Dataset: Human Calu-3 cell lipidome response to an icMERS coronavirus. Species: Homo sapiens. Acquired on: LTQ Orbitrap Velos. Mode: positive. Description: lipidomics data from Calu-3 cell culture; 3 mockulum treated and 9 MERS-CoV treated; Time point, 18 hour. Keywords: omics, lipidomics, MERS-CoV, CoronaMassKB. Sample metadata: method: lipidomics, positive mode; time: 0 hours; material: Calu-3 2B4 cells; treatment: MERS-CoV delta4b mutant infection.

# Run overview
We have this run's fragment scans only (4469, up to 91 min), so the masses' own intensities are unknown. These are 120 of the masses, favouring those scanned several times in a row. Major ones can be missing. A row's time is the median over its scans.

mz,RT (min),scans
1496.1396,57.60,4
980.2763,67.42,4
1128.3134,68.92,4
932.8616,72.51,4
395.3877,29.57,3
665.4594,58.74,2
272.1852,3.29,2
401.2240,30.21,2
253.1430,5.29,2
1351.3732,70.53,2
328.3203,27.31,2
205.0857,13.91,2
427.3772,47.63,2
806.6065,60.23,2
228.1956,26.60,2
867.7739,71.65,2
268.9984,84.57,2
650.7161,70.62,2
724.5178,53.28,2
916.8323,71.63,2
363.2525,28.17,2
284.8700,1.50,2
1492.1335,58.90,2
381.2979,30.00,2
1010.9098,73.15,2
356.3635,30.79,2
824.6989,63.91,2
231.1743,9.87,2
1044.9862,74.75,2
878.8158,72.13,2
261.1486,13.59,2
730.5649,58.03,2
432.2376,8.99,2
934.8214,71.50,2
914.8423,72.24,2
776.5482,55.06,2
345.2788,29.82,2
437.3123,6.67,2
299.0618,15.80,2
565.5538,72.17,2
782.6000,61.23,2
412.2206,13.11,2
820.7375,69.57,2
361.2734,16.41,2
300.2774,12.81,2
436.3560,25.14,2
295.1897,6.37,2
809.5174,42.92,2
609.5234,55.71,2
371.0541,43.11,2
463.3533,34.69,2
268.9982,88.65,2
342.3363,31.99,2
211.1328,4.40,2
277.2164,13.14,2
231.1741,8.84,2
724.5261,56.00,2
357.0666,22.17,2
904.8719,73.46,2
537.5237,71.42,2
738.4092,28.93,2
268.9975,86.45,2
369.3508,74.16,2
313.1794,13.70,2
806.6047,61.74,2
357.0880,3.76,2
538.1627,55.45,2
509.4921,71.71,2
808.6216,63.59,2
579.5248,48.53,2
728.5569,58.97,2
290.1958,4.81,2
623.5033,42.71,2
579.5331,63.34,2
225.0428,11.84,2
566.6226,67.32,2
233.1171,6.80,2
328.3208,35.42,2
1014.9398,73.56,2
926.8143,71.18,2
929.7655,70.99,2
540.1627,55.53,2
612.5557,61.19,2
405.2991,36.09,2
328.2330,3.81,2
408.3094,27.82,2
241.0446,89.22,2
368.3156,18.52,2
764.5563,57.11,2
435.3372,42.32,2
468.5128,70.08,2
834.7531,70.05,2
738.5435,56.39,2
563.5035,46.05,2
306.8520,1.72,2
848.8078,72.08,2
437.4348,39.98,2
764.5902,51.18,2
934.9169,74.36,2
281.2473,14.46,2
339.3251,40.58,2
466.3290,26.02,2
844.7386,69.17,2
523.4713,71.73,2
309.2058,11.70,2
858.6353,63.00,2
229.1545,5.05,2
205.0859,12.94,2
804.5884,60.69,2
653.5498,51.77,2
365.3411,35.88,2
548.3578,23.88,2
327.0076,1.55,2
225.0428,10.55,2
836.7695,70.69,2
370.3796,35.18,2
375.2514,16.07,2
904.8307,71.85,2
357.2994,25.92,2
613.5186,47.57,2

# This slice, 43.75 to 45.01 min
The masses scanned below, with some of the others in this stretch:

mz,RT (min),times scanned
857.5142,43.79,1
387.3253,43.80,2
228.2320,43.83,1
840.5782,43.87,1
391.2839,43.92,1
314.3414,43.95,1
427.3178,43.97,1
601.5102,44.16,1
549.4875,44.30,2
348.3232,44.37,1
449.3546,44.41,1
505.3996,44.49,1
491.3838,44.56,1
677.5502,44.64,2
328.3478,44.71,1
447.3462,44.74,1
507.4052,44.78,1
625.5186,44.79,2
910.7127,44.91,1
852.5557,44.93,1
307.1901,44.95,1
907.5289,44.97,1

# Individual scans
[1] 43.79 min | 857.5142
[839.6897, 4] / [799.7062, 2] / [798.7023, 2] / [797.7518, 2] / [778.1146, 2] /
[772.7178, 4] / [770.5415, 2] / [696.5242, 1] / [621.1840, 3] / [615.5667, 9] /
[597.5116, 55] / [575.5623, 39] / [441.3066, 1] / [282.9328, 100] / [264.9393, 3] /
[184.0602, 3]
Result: Ion formula probably C43H79NaO13P+. This scan alone may not settle the call. Much of the strong signal is not assigned to this ion.

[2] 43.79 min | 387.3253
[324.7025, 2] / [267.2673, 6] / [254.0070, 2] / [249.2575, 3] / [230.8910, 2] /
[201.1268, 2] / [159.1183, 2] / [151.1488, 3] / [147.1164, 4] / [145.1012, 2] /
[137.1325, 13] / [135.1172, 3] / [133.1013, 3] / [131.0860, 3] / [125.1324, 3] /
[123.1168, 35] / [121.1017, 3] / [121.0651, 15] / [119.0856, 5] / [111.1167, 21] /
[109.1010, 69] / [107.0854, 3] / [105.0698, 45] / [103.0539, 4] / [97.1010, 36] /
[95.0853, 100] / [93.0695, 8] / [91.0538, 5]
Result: The ion is C26H43O2+.
Peaks: 267.2673 C18H35O+ loss of C8H8O; 137.1325 C10H17+; 123.1168 C9H15+; 121.0651 C8H9O+; 119.0856 C9H11+; 111.1167 C8H15+; 109.1010 C8H13+; 105.0698 C8H9+; 97.1010 C7H13+; 95.0853 C7H11+; 93.0695 C7H9+; 91.0538 C7H7+
Ranked candidates for C26H42O2 [M+H]+: 39% 2-phenylethenyl octadecanoate, CCCCCCCCCCCCCCCCCC(=O)OC=Cc1ccccc1; 13% 1-Phenyl-1,3-eicosanedione, CCCCCCCCCCCCCCCCCC(=O)CC(=O)c1ccccc1; 7% (4-ethenylphenyl) octadecanoate, C=Cc1ccc(OC(=O)CCCCCCCCCCCCCCCCC)cc1; 41% not listed

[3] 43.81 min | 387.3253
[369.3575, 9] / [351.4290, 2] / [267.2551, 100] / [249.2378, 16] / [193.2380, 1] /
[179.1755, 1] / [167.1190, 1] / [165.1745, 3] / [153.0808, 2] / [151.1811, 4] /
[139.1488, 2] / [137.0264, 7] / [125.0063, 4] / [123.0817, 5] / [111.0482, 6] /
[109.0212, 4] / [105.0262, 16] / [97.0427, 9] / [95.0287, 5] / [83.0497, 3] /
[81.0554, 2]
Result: The ion is C26H43O2+. This scan alone may not settle the call. Much of the strong signal is not assigned to this ion.

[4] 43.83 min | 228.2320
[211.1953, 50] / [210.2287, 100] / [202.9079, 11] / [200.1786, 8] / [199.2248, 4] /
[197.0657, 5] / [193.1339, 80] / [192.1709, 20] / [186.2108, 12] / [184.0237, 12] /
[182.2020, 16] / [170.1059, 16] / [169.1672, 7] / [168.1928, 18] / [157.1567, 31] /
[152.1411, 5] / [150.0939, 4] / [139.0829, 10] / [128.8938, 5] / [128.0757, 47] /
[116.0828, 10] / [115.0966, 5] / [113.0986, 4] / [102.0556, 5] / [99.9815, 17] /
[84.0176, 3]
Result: Ion formula probably C14H30NO+. This scan alone may not settle the call. Much of the strong signal is not assigned to this ion.

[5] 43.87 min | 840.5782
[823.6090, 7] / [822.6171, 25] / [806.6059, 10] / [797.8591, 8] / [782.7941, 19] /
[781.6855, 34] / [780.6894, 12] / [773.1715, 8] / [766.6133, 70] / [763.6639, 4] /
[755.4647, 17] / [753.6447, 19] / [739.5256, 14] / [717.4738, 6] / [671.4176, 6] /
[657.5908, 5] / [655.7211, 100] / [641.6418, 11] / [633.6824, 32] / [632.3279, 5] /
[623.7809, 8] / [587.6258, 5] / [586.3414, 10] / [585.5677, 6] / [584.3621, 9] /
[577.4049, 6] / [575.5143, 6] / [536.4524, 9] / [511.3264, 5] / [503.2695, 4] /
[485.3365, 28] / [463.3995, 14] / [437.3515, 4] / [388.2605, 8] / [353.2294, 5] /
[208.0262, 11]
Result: Ion formula probably C46H83NO10P+. This scan alone may not settle the call. Much of the strong signal is not assigned to this ion.

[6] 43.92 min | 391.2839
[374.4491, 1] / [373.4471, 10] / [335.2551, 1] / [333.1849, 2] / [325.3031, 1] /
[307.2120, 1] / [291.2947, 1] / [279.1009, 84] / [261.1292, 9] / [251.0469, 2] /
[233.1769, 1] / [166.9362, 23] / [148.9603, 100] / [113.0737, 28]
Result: Ion formula probably C24H39O4+. This scan alone may not settle the call. Much of the strong signal is not assigned to this ion.

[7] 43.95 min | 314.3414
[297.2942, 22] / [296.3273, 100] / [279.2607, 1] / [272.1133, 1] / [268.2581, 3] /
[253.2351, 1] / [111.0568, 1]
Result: Ion formula probably C20H44NO+.

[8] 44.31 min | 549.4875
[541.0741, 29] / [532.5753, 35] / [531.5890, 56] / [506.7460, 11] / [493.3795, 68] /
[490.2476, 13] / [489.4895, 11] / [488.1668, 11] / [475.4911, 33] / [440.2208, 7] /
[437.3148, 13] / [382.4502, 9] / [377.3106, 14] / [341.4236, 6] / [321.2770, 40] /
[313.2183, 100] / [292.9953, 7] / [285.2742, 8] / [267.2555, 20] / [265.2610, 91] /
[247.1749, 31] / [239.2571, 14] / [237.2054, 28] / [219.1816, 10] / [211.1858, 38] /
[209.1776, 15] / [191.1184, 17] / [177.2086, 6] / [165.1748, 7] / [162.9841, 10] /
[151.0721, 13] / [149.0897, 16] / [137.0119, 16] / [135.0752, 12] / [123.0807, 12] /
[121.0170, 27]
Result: The ion is C35H65O4+. This scan alone may not settle the call. Much of the strong signal is not assigned to this ion.

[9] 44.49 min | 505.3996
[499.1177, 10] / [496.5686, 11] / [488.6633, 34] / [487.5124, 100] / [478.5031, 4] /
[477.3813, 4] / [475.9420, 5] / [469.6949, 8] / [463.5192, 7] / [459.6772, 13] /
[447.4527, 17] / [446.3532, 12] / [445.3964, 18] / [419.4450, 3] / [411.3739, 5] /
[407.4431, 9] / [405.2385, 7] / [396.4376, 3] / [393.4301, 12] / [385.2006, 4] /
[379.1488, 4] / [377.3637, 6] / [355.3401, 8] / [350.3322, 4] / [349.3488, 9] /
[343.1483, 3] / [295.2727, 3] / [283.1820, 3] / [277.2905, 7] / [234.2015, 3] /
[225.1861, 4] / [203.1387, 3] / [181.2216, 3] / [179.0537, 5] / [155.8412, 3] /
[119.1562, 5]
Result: Ion formula probably C30H53N2O4+. This scan alone may not settle the call. Much of the strong signal is not assigned to this ion.

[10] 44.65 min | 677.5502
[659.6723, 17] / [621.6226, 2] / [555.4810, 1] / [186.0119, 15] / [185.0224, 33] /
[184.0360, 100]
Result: Reads as inorganic or metal-containing ion. This scan alone may not settle the call.

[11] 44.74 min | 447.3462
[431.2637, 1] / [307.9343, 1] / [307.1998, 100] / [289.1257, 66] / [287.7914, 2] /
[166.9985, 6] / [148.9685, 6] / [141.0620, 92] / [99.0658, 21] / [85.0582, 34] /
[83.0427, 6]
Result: Ion formula probably C28H47O4+. This scan alone may not settle the call. Much of the strong signal is not assigned to this ion.

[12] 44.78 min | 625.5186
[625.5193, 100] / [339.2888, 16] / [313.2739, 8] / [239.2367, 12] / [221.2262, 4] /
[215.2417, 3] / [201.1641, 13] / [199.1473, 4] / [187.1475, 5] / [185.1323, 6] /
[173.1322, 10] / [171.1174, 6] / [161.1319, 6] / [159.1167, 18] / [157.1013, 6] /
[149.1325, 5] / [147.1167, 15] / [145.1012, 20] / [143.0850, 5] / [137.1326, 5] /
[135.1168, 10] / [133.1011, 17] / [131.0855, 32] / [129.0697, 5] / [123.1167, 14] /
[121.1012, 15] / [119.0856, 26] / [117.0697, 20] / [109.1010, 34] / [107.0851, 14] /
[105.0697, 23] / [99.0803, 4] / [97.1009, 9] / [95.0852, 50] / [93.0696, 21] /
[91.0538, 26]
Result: C41H69O4+; most likely C41H70O5 as [M+H-H2O]+. No structure assigned. Class: Glycerolipids.
Peaks: 625.5193 C41H69O4+ precursor; 339.2888 C21H39O3+; 313.2739 C19H37O3+; 239.2367 C16H31O+; 221.2262 C16H29+; 201.1641 C15H21+; 199.1473 C15H19+; 187.1475 C14H19+; 185.1323 C14H17+; 173.1322 C13H17+; 171.1174 C13H15+; 161.1319 C12H17+; 159.1167 C12H15+; 157.1013 C12H13+; 149.1325 C11H17+; 147.1167 C11H15+; 145.1012 C11H13+; 143.0850 C11H11+; 137.1326 C10H17+; 135.1168 C10H15+; 133.1011 C10H13+; 131.0855 C10H11+; 129.0697 C10H9+; 123.1167 C9H15+; 121.1012 C9H13+; 119.0856 C9H11+; 117.0697 C9H9+; 109.1010 C8H13+; 107.0851 C8H11+; 105.0697 C8H9+; 99.0803 C6H11O+; 97.1009 C7H13+; 95.0852 C7H11+; 93.0696 C7H9+; 91.0538 C7H7+

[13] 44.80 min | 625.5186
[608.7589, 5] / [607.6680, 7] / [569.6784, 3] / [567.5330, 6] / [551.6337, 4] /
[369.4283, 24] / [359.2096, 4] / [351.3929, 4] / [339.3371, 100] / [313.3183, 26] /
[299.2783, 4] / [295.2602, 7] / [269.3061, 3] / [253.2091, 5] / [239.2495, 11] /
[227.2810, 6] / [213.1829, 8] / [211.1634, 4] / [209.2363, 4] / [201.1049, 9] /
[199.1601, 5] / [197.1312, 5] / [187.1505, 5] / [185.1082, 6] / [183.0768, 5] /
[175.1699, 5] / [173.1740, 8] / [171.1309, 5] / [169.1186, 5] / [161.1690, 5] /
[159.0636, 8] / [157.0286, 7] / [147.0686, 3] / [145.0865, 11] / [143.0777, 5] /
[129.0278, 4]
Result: The ion is C41H69O4+. This scan alone may not settle the call. Much of the strong signal is not assigned to this ion.

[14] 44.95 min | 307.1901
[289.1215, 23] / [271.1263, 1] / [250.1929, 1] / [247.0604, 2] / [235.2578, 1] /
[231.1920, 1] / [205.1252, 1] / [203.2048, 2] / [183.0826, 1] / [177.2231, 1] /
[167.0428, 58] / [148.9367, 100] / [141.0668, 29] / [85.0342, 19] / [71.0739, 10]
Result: The ion is C18H27O4+. This scan alone may not settle the call. Much of the strong signal is not assigned to this ion.

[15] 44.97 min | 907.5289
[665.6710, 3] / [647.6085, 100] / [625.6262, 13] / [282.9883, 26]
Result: Lipid PI 38:5 (C47H81O13P, [M+Na]+); chains and positions are not fixed. This ion alone may not settle the call.

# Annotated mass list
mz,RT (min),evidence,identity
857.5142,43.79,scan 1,tentatively C43H79NaO13P+ (the spectrum may be mixed)
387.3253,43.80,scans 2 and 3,C26H43O2+
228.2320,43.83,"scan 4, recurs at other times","tentatively C14H30NO+ (the spectrum may be mixed) (perhaps background, or a peak's tail)"
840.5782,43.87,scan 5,tentatively C46H83NO10P+ (the spectrum may be mixed)
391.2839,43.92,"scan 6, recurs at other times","tentatively C24H39O4+ (the spectrum may be mixed) (perhaps background, or a peak's tail)"
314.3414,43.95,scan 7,tentatively C20H44NO+
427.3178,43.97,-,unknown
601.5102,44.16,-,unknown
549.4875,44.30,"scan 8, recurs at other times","probably C35H65O4+ (the spectrum may be mixed) (perhaps background, or a peak's tail)"
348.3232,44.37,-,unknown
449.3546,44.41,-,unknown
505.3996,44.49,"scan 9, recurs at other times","tentatively C30H53N2O4+ (the spectrum may be mixed) (perhaps background, or a peak's tail)"
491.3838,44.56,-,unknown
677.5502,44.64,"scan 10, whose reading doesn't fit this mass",unknown
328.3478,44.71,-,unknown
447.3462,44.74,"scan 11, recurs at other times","tentatively C28H47O4+ (the spectrum may be mixed) (perhaps background, or a peak's tail)"
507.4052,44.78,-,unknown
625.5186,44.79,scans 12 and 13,probably C41H70O5 [M+H-H2O]+
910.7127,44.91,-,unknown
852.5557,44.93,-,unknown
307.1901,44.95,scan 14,probably C18H27O4+ (the spectrum may be mixed)
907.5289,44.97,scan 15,"likely PI 38:5, C47H81O13P [M+Na]+"